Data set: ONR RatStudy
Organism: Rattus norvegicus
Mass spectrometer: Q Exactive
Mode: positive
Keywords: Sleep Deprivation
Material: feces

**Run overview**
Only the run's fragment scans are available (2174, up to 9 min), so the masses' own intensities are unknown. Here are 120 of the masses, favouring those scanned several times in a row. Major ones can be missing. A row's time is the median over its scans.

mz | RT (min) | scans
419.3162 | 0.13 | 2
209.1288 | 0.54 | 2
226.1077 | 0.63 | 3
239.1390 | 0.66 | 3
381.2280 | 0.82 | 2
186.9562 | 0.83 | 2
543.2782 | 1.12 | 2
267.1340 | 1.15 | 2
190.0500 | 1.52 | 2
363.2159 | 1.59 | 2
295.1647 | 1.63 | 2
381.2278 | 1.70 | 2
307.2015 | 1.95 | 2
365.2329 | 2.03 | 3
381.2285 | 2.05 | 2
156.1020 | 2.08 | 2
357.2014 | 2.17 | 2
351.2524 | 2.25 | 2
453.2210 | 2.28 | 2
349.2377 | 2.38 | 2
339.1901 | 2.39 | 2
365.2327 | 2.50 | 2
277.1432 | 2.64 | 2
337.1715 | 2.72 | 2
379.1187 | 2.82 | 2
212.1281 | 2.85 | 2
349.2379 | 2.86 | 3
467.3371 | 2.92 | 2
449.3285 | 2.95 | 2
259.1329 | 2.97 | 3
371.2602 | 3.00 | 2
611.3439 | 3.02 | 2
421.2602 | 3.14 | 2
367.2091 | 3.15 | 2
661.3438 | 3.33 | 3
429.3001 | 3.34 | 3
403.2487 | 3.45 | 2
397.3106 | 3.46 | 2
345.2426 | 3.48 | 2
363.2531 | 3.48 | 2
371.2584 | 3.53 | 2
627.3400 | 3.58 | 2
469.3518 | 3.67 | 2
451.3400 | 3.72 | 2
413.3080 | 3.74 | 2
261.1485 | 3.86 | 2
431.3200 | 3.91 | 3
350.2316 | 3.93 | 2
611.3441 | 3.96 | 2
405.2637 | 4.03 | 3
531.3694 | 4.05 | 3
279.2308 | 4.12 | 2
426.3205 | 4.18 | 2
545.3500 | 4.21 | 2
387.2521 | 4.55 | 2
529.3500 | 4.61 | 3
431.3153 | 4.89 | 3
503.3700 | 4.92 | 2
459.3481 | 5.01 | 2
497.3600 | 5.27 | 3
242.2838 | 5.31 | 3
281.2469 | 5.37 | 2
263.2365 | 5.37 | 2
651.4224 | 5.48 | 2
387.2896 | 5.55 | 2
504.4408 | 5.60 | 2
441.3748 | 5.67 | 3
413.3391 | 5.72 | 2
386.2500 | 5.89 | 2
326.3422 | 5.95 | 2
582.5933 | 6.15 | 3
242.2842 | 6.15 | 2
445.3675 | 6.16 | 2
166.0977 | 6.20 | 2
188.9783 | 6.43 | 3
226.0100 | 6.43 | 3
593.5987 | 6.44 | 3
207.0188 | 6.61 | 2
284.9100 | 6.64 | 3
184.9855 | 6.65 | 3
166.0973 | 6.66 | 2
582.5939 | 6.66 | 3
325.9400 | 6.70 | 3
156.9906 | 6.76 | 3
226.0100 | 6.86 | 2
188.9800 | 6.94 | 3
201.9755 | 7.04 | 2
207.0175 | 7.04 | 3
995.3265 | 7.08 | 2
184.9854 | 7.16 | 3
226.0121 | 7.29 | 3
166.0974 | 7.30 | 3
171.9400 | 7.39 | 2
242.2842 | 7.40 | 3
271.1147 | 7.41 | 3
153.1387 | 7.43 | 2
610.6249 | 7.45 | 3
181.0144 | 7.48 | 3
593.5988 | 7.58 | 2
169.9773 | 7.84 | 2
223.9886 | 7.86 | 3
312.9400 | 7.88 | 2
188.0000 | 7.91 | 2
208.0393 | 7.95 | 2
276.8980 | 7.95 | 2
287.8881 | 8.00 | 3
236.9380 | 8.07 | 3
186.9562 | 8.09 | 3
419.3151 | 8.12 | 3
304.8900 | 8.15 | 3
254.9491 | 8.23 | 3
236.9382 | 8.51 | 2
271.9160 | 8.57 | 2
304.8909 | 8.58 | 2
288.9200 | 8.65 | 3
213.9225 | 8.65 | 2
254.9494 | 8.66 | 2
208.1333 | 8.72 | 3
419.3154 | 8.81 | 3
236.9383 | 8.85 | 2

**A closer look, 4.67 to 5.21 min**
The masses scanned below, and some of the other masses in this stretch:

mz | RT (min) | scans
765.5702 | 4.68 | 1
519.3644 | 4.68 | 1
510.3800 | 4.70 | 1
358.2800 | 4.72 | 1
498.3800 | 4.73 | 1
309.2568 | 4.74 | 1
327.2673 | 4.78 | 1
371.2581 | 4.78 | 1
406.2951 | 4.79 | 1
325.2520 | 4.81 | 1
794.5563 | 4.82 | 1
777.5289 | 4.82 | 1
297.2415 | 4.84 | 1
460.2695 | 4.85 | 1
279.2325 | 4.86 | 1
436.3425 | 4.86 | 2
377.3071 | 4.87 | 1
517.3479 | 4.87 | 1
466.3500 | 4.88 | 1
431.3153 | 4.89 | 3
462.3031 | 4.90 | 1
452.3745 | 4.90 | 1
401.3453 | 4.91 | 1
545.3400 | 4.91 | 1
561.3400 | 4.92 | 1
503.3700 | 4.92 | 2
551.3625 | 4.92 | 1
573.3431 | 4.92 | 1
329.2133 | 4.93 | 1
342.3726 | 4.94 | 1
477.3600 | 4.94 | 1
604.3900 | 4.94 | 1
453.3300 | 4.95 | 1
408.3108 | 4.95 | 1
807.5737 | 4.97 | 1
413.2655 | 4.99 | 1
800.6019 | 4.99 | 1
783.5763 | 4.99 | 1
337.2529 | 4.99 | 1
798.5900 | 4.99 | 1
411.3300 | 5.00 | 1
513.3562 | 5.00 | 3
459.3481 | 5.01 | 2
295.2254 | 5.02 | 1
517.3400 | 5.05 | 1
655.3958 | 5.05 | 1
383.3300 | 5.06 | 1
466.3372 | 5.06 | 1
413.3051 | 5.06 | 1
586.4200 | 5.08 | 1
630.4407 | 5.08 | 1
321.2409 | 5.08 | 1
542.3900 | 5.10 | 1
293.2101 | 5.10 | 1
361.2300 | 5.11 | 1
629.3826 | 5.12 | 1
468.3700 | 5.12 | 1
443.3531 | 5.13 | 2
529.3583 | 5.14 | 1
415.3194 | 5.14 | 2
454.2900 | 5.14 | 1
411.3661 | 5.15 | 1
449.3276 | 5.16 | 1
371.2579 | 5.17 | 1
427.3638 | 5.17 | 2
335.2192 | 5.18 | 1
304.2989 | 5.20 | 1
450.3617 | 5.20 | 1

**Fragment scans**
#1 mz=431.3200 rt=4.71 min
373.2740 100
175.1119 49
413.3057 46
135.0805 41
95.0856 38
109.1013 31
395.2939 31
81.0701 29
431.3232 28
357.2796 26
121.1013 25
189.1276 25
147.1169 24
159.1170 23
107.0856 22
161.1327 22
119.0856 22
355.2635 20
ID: Ion formula C27H43O4+; adduct and structure open. Confidence 1.00. Class: Steroids and steroid derivatives.
Peak formulas, by exact mass:
- m/z 81.0701 C6H9+
- m/z 95.0856 C7H11+
- m/z 107.0856 C8H11+
- m/z 109.1013 C8H13+
- m/z 119.0856 C9H11+
- m/z 135.0805 C9H11O+
- m/z 147.1169 C11H15+
- m/z 159.1170 C12H15+
- m/z 161.1327 C12H17+
- m/z 175.1119 C12H15O+
- m/z 189.1276 C13H17O+
- m/z 355.2635 C24H35O2+ (C3H8O2 lost)
- m/z 357.2796 C24H37O2+ (C3H6O2 lost)
- m/z 373.2740 C24H37O3+ (C3H6O lost)
- m/z 395.2939 C27H39O2+ (2 H2O lost)
- m/z 413.3057 C27H41O3+ (H2O lost)

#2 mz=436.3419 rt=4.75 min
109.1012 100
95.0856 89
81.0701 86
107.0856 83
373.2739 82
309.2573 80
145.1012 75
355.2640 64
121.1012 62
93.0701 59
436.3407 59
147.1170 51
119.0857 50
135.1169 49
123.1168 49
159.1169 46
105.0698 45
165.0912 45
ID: Ion formula C26H46NO4+; adduct and structure open. A better scan would help confirm this. Confidence 0.97.
Peak formulas, by exact mass:
- m/z 81.0701 C6H9+
- m/z 93.0701 C7H9+
- m/z 95.0856 C7H11+
- m/z 105.0698 C8H9+
- m/z 107.0856 C8H11+
- m/z 109.1012 C8H13+
- m/z 119.0857 C9H11+
- m/z 123.1168 C9H15+
- m/z 135.1169 C10H15+
- m/z 145.1012 C11H13+
- m/z 147.1170 C11H15+
- m/z 159.1169 C12H15+
- m/z 165.0912 C10H13O2+
- m/z 309.2573 C23H33+
- m/z 355.2640 C24H35O2+
- m/z 373.2739 C24H37O3+
- m/z 436.3407 C26H46NO4+ precursor

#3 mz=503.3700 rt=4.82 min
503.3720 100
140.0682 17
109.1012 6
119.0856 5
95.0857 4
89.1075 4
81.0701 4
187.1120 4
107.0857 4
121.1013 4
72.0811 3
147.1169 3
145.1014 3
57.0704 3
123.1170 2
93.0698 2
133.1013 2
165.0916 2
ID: Tentative composition C31H51O5+. A better scan would help confirm this. Confidence 0.88.
Peak formulas, by exact mass:
- m/z 57.0704 C4H9+
- m/z 81.0701 C6H9+
- m/z 93.0698 C7H9+
- m/z 95.0857 C7H11+
- m/z 107.0857 C8H11+
- m/z 109.1012 C8H13+
- m/z 119.0856 C9H11+
- m/z 123.1170 C9H15+
- m/z 145.1014 C11H13+
- m/z 147.1169 C11H15+
- m/z 165.0916 C10H13O2+
- m/z 187.1120 C13H15O+
- m/z 503.3720 C31H51O5+ precursor

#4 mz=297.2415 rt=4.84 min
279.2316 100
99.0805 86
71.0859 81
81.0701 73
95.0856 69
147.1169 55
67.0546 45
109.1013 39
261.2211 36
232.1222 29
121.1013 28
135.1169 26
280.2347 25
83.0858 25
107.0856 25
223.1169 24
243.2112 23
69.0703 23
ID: Ion formula C18H33O3+; adduct and structure open. Confidence 1.00.
Peak formulas, by exact mass:
- m/z 67.0546 C5H7+
- m/z 69.0703 C5H9+
- m/z 71.0859 C5H11+
- m/z 81.0701 C6H9+
- m/z 83.0858 C6H11+
- m/z 95.0856 C7H11+
- m/z 99.0805 C6H11O+ (C12H22O2 lost)
- m/z 107.0856 C8H11+ (C10H22O3 lost)
- m/z 109.1013 C8H13+ (C10H20O3 lost)
- m/z 135.1169 C10H15+ (C8H18O3 lost)
- m/z 147.1169 C11H15+
- m/z 243.2112 C18H27+ (3 H2O lost)
- m/z 261.2211 C18H29O+ (2 H2O lost)
- m/z 279.2316 C18H31O2+ (H2O lost)

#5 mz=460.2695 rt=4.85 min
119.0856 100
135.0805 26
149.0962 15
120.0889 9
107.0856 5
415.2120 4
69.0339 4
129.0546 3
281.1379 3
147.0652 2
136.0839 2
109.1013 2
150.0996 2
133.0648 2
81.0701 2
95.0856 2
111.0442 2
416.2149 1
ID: Tentative composition C26H38NO6+. A better scan would help confirm this. Confidence 0.80.
Peak formulas, by exact mass:
- m/z 107.0856 C8H11+
- m/z 119.0856 C9H11+
- m/z 135.0805 C9H11O+
- m/z 149.0962 C10H13O+
- m/z 415.2120 C24H31O6+ (C2H7N lost)

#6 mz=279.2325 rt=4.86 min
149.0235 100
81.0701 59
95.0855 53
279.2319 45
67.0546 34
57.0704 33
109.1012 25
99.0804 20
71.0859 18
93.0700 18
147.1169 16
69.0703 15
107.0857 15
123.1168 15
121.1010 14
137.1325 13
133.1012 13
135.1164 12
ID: Ion formula C18H31O2+; adduct and structure open. Confidence 1.00. Class: Fatty Acyls.
Peak formulas, by exact mass:
- m/z 57.0704 C4H9+
- m/z 67.0546 C5H7+
- m/z 69.0703 C5H9+
- m/z 71.0859 C5H11+
- m/z 81.0701 C6H9+ (C12H22O2 lost)
- m/z 93.0700 C7H9+ (C11H22O2 lost)
- m/z 95.0855 C7H11+ (C11H20O2 lost)
- m/z 99.0804 C6H11O+ (C12H20O lost)
- m/z 107.0857 C8H11+ (C10H20O2 lost)
- m/z 109.1012 C8H13+ (C10H18O2 lost)
- m/z 123.1168 C9H15+ (C9H16O2 lost)
- m/z 135.1164 C10H15+ (C8H16O2 lost)
- m/z 137.1325 C10H17+ (C8H14O2 lost)
- m/z 147.1169 C11H15+ (C7H16O2 lost)
- m/z 279.2319 C18H31O2+ precursor

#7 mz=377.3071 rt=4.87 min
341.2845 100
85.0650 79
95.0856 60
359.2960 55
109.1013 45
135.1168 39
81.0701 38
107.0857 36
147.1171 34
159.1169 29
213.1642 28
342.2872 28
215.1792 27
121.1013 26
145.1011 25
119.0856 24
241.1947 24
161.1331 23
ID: Ion formula C24H41O3+; adduct and structure open. Confidence 1.00. Class: Steroids and steroid derivatives.
Peak formulas, by exact mass:
- m/z 81.0701 C6H9+
- m/z 85.0650 C5H9O+
- m/z 95.0856 C7H11+
- m/z 107.0857 C8H11+
- m/z 109.1013 C8H13+
- m/z 119.0856 C9H11+
- m/z 135.1168 C10H15+
- m/z 145.1011 C11H13+
- m/z 147.1171 C11H15+
- m/z 159.1169 C12H15+
- m/z 161.1331 C12H17+
- m/z 215.1792 C16H23+ (C8H18O3 lost)
- m/z 341.2845 C24H37O+ (2 H2O lost)
- m/z 359.2960 C24H39O2+ (H2O lost)

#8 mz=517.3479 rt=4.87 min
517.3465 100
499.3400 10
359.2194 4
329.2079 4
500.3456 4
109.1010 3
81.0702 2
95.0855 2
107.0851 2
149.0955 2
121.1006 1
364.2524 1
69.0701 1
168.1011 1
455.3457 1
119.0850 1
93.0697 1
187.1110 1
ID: Tentative composition C29H50NaO6+. A better scan would help confirm this. Confidence 0.65.
Peak formulas, by exact mass:
- m/z 69.0701 C5H9+
- m/z 81.0702 C6H9+
- m/z 93.0697 C7H9+
- m/z 95.0855 C7H11+
- m/z 107.0851 C8H11+
- m/z 109.1010 C8H13+
- m/z 119.0850 C9H11+
- m/z 149.0955 C10H13O+
- m/z 187.1110 C13H15O+
- m/z 329.2079 C19H30NaO3+ (C10H20O3 lost)
- m/z 359.2194 C20H32NaO4+ (C9H18O2 lost)
- m/z 499.3400 C29H48NaO5+ (H2O lost)
- m/z 517.3465 C29H50NaO6+ precursor

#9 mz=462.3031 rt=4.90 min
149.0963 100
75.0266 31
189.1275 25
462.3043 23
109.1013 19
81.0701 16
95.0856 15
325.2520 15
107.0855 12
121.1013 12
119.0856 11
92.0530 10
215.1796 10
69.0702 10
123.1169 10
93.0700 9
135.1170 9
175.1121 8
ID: Tentative composition C27H44NO3S+. A better scan would help confirm this. Confidence 0.83.
Peak formulas, by exact mass:
- m/z 69.0702 C5H9+
- m/z 75.0266 C3H7S+
- m/z 81.0701 C6H9+
- m/z 92.0530 C3H10NS+
- m/z 93.0700 C7H9+
- m/z 95.0856 C7H11+
- m/z 107.0855 C8H11+
- m/z 109.1013 C8H13+
- m/z 119.0856 C9H11+
- m/z 123.1169 C9H15+
- m/z 135.1170 C10H15+
- m/z 149.0963 C10H13O+
- m/z 175.1121 C12H15O+
- m/z 189.1275 C13H17O+
- m/z 215.1796 C16H23+
- m/z 325.2520 C23H33O+ (C4H11NO2S lost)
- m/z 462.3043 C27H44NO3S+ precursor

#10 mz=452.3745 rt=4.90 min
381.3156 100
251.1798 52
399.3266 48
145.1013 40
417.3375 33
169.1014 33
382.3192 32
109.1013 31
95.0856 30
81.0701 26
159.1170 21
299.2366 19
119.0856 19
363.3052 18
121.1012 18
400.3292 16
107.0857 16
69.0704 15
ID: Likely formula C27H46O4 ([M+NH4]+, ion C27H50NO4+). Confidence 0.90. Class: Steroids and steroid derivatives.
Ranked candidates for C27H46O4 [M+NH4]+:
- CC(CO)CCCC(C)C1CCC2C3C(O)C=C4CC(O)CCC4(C)C3CC(O)C12C 0.08
- 5-Cholestene-3beta,7alpha,12alpha,25-tetrol, CC(CCCC(C)(C)O)C1CCC2C3C(O)C=C4CC(O)CCC4(C)C3CC(O)C12C 0.05
- other 0.87
Peak formulas, by exact mass:
- m/z 69.0704 C5H9+
- m/z 81.0701 C6H9+
- m/z 95.0856 C7H11+
- m/z 107.0857 C8H11+
- m/z 109.1013 C8H13+
- m/z 119.0856 C9H11+
- m/z 145.1013 C11H13+
- m/z 159.1170 C12H15+
- m/z 169.1014 C13H13+
- m/z 363.3052 C27H39+
- m/z 381.3156 C27H41O+
- m/z 399.3266 C27H43O2+ (2 H2O + NH3 lost)
- m/z 417.3375 C27H45O3+ (H2O + NH3 lost)

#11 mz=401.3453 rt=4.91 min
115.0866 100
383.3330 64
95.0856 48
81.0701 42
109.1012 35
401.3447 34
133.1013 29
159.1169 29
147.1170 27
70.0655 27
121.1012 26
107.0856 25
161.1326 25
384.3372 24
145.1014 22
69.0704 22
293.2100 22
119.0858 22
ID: Neutral losses: H2O to 383.3330. Low-mass fragments fit 161.1326 C12H17+, 159.1169 C12H15+, 147.1170 C11H15+, 145.1014 C11H13+, 119.0858 C9H11+, 115.0866 C5H11N2O+, 109.1012 C8H13+, 107.0856 C8H11+, 95.0856 C7H11+, 81.0701 C6H9+, 70.0655 C4H8N+, 69.0704 C5H9+.

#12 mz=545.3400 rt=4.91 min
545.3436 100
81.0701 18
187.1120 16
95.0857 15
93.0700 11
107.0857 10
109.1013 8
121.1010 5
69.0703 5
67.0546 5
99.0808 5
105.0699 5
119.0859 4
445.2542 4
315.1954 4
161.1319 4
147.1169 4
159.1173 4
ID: Candidate ion formulas, none certain: C31H49N2O4S+, score 0.16. Low-mass fragments fit 159.1173 C12H15+, 147.1169 C11H15+, 119.0859 C9H11+, 109.1013 C8H13+, 107.0857 C8H11+, 105.0699 C8H9+, 95.0857 C7H11+, 93.0700 C7H9+, 81.0701 C6H9+, 69.0703 C5H9+, 67.0546 C5H7+.

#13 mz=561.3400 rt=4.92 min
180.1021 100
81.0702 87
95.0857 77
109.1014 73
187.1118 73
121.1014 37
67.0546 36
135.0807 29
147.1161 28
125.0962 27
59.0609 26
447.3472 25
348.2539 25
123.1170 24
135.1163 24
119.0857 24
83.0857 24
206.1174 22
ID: Tentative composition C32H49O8+. Confidence 0.53.
Peak formulas, by exact mass:
- m/z 67.0546 C5H7+
- m/z 81.0702 C6H9+
- m/z 83.0857 C6H11+
- m/z 95.0857 C7H11+
- m/z 109.1014 C8H13+
- m/z 119.0857 C9H11+
- m/z 123.1170 C9H15+
- m/z 125.0962 C8H13O+
- m/z 135.0807 C9H11O+
- m/z 135.1163 C10H15+
- m/z 147.1161 C11H15+
- m/z 187.1118 C13H15O+
- m/z 447.3472 C28H47O4+ (C4H2O4 lost)

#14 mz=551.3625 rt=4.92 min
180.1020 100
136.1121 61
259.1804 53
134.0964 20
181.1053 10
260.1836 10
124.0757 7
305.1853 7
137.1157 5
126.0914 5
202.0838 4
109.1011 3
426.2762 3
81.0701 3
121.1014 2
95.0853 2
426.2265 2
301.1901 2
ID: Low-mass fragments fit 136.1121 C9H14N+, 134.0964 C9H12N+.

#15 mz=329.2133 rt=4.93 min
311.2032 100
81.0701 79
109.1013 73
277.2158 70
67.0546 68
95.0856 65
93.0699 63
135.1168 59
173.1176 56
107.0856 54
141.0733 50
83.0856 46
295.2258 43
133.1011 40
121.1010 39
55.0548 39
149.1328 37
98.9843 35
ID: Tentative composition C21H29O3+. A better scan would help confirm this. Confidence 0.69.
Peak formulas, by exact mass:
- m/z 55.0548 C4H7+
- m/z 67.0546 C5H7+
- m/z 81.0701 C6H9+
- m/z 83.0856 C6H11+
- m/z 93.0699 C7H9+
- m/z 95.0856 C7H11+
- m/z 107.0856 C8H11+
- m/z 109.1013 C8H13+
- m/z 135.1168 C10H15+ (C11H14O3 lost)
- m/z 149.1328 C11H17+ (C10H12O3 lost)
- m/z 173.1176 C9H17O3+ (C12H12 lost)
- m/z 311.2032 C21H27O2+ (H2O lost)

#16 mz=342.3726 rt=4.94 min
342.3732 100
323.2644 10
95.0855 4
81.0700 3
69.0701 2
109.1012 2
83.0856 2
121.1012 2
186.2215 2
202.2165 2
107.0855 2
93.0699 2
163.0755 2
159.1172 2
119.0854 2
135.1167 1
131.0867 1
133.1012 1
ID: Tentative composition C22H48NO+.

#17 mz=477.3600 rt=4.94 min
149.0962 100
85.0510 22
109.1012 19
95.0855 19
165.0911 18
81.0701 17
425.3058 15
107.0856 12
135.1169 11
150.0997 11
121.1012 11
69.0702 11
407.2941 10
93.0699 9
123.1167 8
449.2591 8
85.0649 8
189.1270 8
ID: Tentative composition C29H49O5+. This ion alone may not settle the call. Confidence 0.60.
Peak formulas, by exact mass:
- m/z 69.0702 C5H9+
- m/z 81.0701 C6H9+
- m/z 85.0649 C5H9O+
- m/z 93.0699 C7H9+
- m/z 95.0855 C7H11+
- m/z 107.0856 C8H11+
- m/z 109.1012 C8H13+
- m/z 123.1167 C9H15+
- m/z 135.1169 C10H15+
- m/z 149.0962 C10H13O+
- m/z 165.0911 C10H13O2+
- m/z 189.1270 C13H17O+
- m/z 407.2941 C28H39O2+
- m/z 425.3058 C28H41O3+

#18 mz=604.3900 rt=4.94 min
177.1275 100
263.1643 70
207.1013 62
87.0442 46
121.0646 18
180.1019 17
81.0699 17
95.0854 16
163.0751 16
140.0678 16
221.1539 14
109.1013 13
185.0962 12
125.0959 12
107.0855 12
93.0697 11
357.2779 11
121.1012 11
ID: Tentatively Cc1cc(CCC(=O)OCCOCCOCCOC(=O)CCc2cc(C)c(O)c(C(C)(C)C)c2)cc(C(C)(C)C)c1O (C34H50O8, [M+NH4]+). Confidence 0.58. Class: Benzene and substituted derivatives.
Ranked candidates for C34H50O8 [M+NH4]+:
- Cc1cc(CCC(=O)OCCOCCOCCOC(=O)CCc2cc(C)c(O)c(C(C)(C)C)c2)cc(C(C)(C)C)c1O 0.58
- other 0.42
Peak formulas, by exact mass:
- m/z 81.0699 C6H9+
- m/z 87.0442 C4H7O2+
- m/z 93.0697 C7H9+
- m/z 95.0854 C7H11+
- m/z 107.0855 C8H11+
- m/z 109.1013 C8H13+
- m/z 121.0646 C8H9O+
- m/z 125.0959 C8H13O+
- m/z 163.0751 C10H11O2+
- m/z 177.1275 C12H17O+
- m/z 180.1019 C10H14NO2+
- m/z 185.0962 C13H13O+
- m/z 207.1013 C12H15O3+
- m/z 221.1539 C14H21O2+
- m/z 263.1643 C16H23O3+
- m/z 357.2779 C24H37O2+

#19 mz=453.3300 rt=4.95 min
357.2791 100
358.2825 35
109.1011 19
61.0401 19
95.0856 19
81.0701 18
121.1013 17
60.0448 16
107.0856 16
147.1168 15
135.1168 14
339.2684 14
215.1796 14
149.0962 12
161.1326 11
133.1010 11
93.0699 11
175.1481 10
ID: Candidate ion formulas, none certain: C25H45N2O5+, score 0.15. Low-mass fragments fit 161.1326 C12H17+, 147.1168 C11H15+, 135.1168 C10H15+, 109.1011 C8H13+, 107.0856 C8H11+, 95.0856 C7H11+, 93.0699 C7H9+, 81.0701 C6H9+, 60.0448 C2H6NO+.

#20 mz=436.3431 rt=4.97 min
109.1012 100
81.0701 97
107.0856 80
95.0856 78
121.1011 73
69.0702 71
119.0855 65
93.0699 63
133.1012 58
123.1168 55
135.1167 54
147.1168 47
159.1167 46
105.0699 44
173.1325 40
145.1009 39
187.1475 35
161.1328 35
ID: Candidate ion formulas, none certain: C26H46NO4+, score 0.77. The first would be C26H45NO4 as [M+H]+. If C26H46NO4+: fragments: 187.1475 C14H19+, 173.1325 C13H17+, 161.1328 C12H17+, 159.1167 C12H15+, 147.1168 C11H15+, 145.1009 C11H13+, 135.1167 C10H15+, 123.1168 C9H15+, 119.0855 C9H11+, 109.1012 C8H13+, 107.0856 C8H11+, 105.0699 C8H9+, 95.0856 C7H11+, 93.0699 C7H9+, 81.0701 C6H9+, 69.0702 C5H9+.

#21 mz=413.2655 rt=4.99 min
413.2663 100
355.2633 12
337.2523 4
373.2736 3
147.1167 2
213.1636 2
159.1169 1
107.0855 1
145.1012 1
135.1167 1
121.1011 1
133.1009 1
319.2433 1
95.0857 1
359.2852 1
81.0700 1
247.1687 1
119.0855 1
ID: Likely formula C24H38O4 ([M+Na]+, ion C24H38NaO4+). Confidence 0.97. Class: Steroids and steroid derivatives.
Ranked candidates for C24H38O4 [M+Na]+:
- Apocholic acid, CC(CCC(=O)O)C1CCC2=C3CCC4CC(O)CCC4(C)C3CC(O)C21C 0.21
- 3a,7k-chenodeoxy-cholic-acid, CC(CCC(=O)O)C1CCC2C3C(=O)CC4CC(O)CCC4(C)C3CCC12C 0.19
- 6beta-Hydroxy-3-oxo-5beta-cholan-24-oic Acid, CC(CCC(=O)O)C1CCC2C3CC(O)C4CC(=O)CCC4(C)C3CCC12C 0.06
- 3beta-Hydroxy-11-oxo-5beta-cholan-24-oic Acid, CC(CCC(=O)O)C1CCC2C3CCC4CC(O)CCC4(C)C3C(=O)CC12C 0.06
- other 0.48
Peak formulas, by exact mass:
- m/z 81.0700 C6H9+
- m/z 95.0857 C7H11+
- m/z 107.0855 C8H11+
- m/z 119.0855 C9H11+
- m/z 135.1167 C10H15+
- m/z 145.1012 C11H13+
- m/z 147.1167 C11H15+
- m/z 159.1169 C12H15+
- m/z 213.1636 C16H21+
- m/z 319.2433 C24H31+
- m/z 413.2663 C24H38NaO4+ precursor

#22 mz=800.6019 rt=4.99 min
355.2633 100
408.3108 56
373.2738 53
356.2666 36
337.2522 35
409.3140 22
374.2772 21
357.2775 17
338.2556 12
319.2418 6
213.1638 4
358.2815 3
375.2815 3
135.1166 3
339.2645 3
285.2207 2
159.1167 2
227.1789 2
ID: Tentative composition C48H82NO8+. This ion alone may not settle the call. Confidence 0.80.
Peak formulas, by exact mass:
- m/z 213.1638 C16H21+
- m/z 319.2418 C24H31+
- m/z 337.2522 C24H33O+
- m/z 355.2633 C24H35O2+
- m/z 357.2775 C24H37O2+
- m/z 373.2738 C24H37O3+
- m/z 408.3108 C24H42NO4+

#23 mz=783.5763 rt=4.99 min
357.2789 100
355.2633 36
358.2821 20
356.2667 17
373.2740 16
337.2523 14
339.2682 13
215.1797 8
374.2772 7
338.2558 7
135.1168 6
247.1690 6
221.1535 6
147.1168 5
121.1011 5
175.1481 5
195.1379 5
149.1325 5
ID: Tentatively CC(CCC(=O)O)C1CCC2C3C(O)CC4CC(OC(=O)CCC(C)C5CCC6C7C(O)CC8CC(O)CCC8(C)C7CC(O)C56C)CCC4(C)C3CCC12C or a related isomer (C48H78O8, [M+H]+). Confidence 0.51.
Ranked candidates for C48H78O8 [M+H]+:
- CC(CCC(=O)O)C1CCC2C3C(O)CC4CC(OC(=O)CCC(C)C5CCC6C7C(O)CC8CC(O)CCC8(C)C7CC(O)C56C)CCC4(C)C3CCC12C 0.38
- CC(CCC(=O)OC1CCC2(C)C(C1)CC(O)C1C2CC(O)C2(C)C(C(C)CCC(=O)O)CCC12)C1CCC2C3CCC4CC(O)CCC4(C)C3CC(O)C12C 0.10
- CC(CCC(=O)OC1CCC2(C)C(C1)CC(O)C1C2CC(O)C2(C)C(C(C)CCC(=O)O)CCC12)C1CCC2C3C(O)CC4CC(O)CCC4(C)C3CCC12C 0.07
- other 0.45
Peak formulas, by exact mass:
- m/z 135.1168 C10H15+
- m/z 147.1168 C11H15+
- m/z 149.1325 C11H17+
- m/z 175.1481 C13H19+
- m/z 195.1379 C12H19O2+
- m/z 215.1797 C16H23+
- m/z 221.1535 C14H21O2+
- m/z 247.1690 C16H23O2+
- m/z 337.2523 C24H33O+
- m/z 339.2682 C24H35O+
- m/z 355.2633 C24H35O2+
- m/z 357.2789 C24H37O2+
- m/z 373.2740 C24H37O3+

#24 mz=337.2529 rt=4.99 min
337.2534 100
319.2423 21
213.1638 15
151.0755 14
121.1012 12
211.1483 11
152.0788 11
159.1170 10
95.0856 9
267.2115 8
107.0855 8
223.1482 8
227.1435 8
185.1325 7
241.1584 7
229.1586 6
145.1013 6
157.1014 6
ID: Tentative composition C24H33O+. May be an in-source fragment. Confidence 0.67.
Peak formulas, by exact mass:
- m/z 95.0856 C7H11+
- m/z 107.0855 C8H11+
- m/z 145.1013 C11H13+ (C13H20O lost)
- m/z 157.1014 C12H13+ (C12H20O lost)
- m/z 159.1170 C12H15+ (C12H18O lost)
- m/z 185.1325 C14H17+ (C10H16O lost)
- m/z 211.1483 C16H19+ (C8H14O lost)
- m/z 213.1638 C16H21+ (C8H12O lost)
- m/z 223.1482 C17H19+ (C7H14O lost)
- m/z 227.1435 C16H19O+ (C8H14 lost)
- m/z 229.1586 C16H21O+ (C8H12 lost)
- m/z 241.1584 C17H21O+ (C7H12 lost)
- m/z 267.2115 C20H27+ (C4H6O lost)
- m/z 319.2423 C24H31+ (H2O lost)
- m/z 337.2534 C24H33O+ precursor

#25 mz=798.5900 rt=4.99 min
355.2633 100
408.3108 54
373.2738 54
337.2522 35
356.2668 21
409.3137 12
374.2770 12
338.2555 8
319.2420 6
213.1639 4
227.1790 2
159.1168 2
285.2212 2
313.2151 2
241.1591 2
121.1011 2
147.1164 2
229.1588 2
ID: Appears at about the same time as scan 21, and the two masses fit one molecule, C24H38O4, as [M+Na]+ there and [2M+NH4]+ here. Tentatively 7alpha-hydroxy-3-oxo-5beta-cholan-24-oate, CC(CCC(=O)O)C1CCC2C3C(O)CC4CC(=O)CCC4(C)C3CCC12C or a related isomer (C24H38O4, [2M+NH4]+). This ion alone may not settle the call. Confidence 0.54.
Peak formulas, by exact mass:
- m/z 319.2420 C24H31+
- m/z 337.2522 C24H33O+
- m/z 355.2633 C24H35O2+
- m/z 373.2738 C24H37O3+
- m/z 408.3108 C24H42NO4+

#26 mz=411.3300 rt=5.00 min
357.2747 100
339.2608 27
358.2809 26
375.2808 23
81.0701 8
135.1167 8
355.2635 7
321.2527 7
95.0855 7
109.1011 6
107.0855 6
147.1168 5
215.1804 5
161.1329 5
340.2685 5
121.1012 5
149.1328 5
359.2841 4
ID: Tentative composition C24H44NO4+. The selected precursor is its M+1 isotope peak.

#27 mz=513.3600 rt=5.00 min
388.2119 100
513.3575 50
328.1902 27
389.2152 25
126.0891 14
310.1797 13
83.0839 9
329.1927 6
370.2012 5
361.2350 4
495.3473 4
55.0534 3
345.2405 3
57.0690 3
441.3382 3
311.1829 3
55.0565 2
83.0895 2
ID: Tentative composition C32H49O5+. A better scan would help confirm this. Some main peaks are unassigned, so the spectrum may be mixed.

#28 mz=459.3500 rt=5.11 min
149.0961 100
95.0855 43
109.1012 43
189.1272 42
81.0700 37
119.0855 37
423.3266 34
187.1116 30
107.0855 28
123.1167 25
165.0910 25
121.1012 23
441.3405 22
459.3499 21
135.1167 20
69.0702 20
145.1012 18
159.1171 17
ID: Tentative composition C29H47O4+. Confidence 0.52.
Peak formulas, by exact mass:
- m/z 69.0702 C5H9+
- m/z 81.0700 C6H9+
- m/z 95.0855 C7H11+
- m/z 107.0855 C8H11+
- m/z 109.1012 C8H13+
- m/z 119.0855 C9H11+
- m/z 123.1167 C9H15+
- m/z 135.1167 C10H15+
- m/z 145.1012 C11H13+
- m/z 149.0961 C10H13O+
- m/z 159.1171 C12H15+
- m/z 165.0910 C10H13O2+
- m/z 187.1116 C13H15O+
- m/z 189.1272 C13H17O+
- m/z 423.3266 C29H43O2+ (2 H2O lost)
- m/z 459.3499 C29H47O4+ precursor

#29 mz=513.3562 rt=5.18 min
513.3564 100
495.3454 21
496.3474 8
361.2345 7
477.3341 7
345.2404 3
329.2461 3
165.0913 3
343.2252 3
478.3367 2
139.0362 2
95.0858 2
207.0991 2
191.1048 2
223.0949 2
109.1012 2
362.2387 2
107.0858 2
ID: Tentative composition C32H49O5+. A better scan would help confirm this. Confidence 0.72.
Ranked candidates for C32H48O5 [M+H]+:
- AKBA, CC(=O)OC1CCC2(C)C(CCC3(C)C2C(=O)C=C2C4C(C)C(C)CCC4(C)CCC23C)C1(C)C(=O)O 0.22
- other 0.78
Peak formulas, by exact mass:
- m/z 95.0858 C7H11+
- m/z 107.0858 C8H11+
- m/z 109.1012 C8H13+
- m/z 165.0913 C10H13O2+
- m/z 223.0949 C12H15O4+
- m/z 329.2461 C22H33O2+ (C10H16O3 lost)
- m/z 343.2252 C22H31O3+ (C10H18O2 lost)
- m/z 345.2404 C22H33O3+ (C10H16O2 lost)
- m/z 361.2345 C22H33O4+ (C10H16O lost)
- m/z 477.3341 C32H45O3+ (2 H2O lost)
- m/z 495.3454 C32H47O4+ (H2O lost)
- m/z 513.3564 C32H49O5+ precursor

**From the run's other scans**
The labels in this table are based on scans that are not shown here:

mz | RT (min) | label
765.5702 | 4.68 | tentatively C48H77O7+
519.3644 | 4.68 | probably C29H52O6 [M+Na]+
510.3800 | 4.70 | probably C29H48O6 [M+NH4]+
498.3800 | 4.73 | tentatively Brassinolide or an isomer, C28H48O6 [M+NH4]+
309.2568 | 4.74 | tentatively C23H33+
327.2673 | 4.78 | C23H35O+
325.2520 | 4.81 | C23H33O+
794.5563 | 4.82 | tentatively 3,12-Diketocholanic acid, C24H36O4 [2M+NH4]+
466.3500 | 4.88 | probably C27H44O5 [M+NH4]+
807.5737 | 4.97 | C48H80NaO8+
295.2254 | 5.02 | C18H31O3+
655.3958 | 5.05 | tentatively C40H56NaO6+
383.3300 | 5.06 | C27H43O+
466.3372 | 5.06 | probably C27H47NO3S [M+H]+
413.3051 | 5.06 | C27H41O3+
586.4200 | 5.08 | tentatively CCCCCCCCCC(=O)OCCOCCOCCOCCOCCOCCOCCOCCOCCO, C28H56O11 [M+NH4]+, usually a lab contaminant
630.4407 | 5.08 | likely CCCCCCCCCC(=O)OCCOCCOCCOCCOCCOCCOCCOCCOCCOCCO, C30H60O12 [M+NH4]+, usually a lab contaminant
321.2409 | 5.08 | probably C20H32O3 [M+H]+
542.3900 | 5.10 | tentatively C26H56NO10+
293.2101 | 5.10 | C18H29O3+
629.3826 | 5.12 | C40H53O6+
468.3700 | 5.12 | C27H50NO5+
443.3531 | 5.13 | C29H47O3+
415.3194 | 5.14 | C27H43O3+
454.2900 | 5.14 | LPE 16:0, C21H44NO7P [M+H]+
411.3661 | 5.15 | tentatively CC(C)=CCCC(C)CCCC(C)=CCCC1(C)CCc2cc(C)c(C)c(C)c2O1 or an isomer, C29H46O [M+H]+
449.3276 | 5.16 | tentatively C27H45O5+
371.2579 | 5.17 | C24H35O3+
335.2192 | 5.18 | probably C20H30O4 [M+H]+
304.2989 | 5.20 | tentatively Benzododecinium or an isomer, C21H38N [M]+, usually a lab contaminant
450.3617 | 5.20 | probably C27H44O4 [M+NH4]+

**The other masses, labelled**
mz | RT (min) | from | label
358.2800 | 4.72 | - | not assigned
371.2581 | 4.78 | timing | probably [M+H-H2O]+ of the molecule that gives 794.5563 (tentatively 3,12-Diketocholanic acid)
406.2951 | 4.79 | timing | probably [M+NH4]+ of the molecule that gives 794.5563 (tentatively 3,12-Diketocholanic acid)
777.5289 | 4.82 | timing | probably [2M+H]+ of the molecule that gives 794.5563 (tentatively 3,12-Diketocholanic acid)
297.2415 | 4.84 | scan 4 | C18H33O3+
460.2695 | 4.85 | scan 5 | tentatively C26H38NO6+
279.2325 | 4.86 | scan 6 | C18H31O2+
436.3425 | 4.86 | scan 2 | probably C26H46NO4+
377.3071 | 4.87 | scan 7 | C24H41O3+
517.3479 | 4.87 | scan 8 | tentatively C29H50NaO6+
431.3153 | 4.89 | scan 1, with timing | probably [M+H-H2O]+ of the molecule that gives 466.3500 (C27H44O5)
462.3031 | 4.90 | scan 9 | tentatively C27H44NO3S+
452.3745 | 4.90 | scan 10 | probably C27H46O4 [M+NH4]+
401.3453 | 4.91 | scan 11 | not assigned
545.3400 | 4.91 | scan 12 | not assigned
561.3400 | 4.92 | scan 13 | tentatively C32H49O8+
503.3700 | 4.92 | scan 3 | tentatively C31H51O5+
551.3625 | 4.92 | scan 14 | not assigned
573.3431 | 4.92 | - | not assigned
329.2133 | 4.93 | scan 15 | tentatively C21H29O3+
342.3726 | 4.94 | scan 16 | tentatively C22H48NO+
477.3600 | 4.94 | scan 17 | tentatively C29H49O5+
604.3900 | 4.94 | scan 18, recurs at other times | tentatively Cc1cc(CCC(=O)OCCOCCOCCOC(=O)CCc2cc(C)c(O)c(C(C)(C)C)c2)cc(C(C)(C)C)c1O, C34H50O8 [M+NH4]+, usually a lab contaminant (perhaps background, or a peak's tail)
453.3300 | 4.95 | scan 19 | not assigned
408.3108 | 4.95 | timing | probably [M+NH4]+ of the molecule that gives 798.5900 (tentatively 7alpha-hydroxy-3-oxo-5beta-cholan-24-oate or an isomer)
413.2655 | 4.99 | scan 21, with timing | probably [M+Na]+ of the molecule that gives 798.5900 (tentatively 7alpha-hydroxy-3-oxo-5beta-cholan-24-oate or an isomer)
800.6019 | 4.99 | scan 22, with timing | probably [M+NH4]+ of the molecule that gives 783.5763 (C48H78O8)
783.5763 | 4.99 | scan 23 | tentatively CC(CCC(=O)O)C1CCC2C3C(O)CC4CC(OC(=O)CCC(C)C5CCC6C7C(O)CC8CC(O)CCC8(C)C7CC(O)C56C)CCC4(C)C3CCC12C or an isomer, C48H78O8 [M+H]+
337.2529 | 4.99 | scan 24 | tentatively C24H33O+
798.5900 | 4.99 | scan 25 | tentatively 7alpha-hydroxy-3-oxo-5beta-cholan-24-oate or an isomer, C24H38O4 [2M+NH4]+
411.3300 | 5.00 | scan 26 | perhaps an isotope peak of C24H44NO4+
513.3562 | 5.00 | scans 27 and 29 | tentatively C32H49O5+ (the spectrum may be mixed)
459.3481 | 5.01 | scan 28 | tentatively C29H47O4+
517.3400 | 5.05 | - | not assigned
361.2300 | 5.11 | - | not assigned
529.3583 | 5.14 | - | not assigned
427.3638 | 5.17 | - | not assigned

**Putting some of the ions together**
- At 4.82 min, 4 masses probably come from one molecule, tentatively 3,12-Diketocholanic acid (C24H36O4): 794.5563 [2M+NH4]+, 406.2951 [M+NH4]+, 371.2581 [M+H-H2O]+ and 777.5289 [2M+H]+.
- At 4.88 min, 2 masses probably come from one molecule, C27H44O5: 466.3500 [M+NH4]+ and 431.3153 [M+H-H2O]+.
- At 4.99 min, 2 masses probably come from one molecule, tentatively CC(CCC(=O)O)C1CCC2C3C(O)CC4CC(OC(=O)CCC(C)C5CCC6C7C(O)CC8CC(O)CCC8(C)C7CC(O)C56C)CCC4(C)C3CCC12C or an isomer (C48H78O8): 783.5763 [M+H]+ and 800.6019 [M+NH4]+.
- At 4.99 min, 3 masses probably come from one molecule, tentatively 7alpha-hydroxy-3-oxo-5beta-cholan-24-oate or an isomer (C24H38O4): 798.5900 [2M+NH4]+, 413.2655 [M+Na]+ and 408.3108 [M+NH4]+.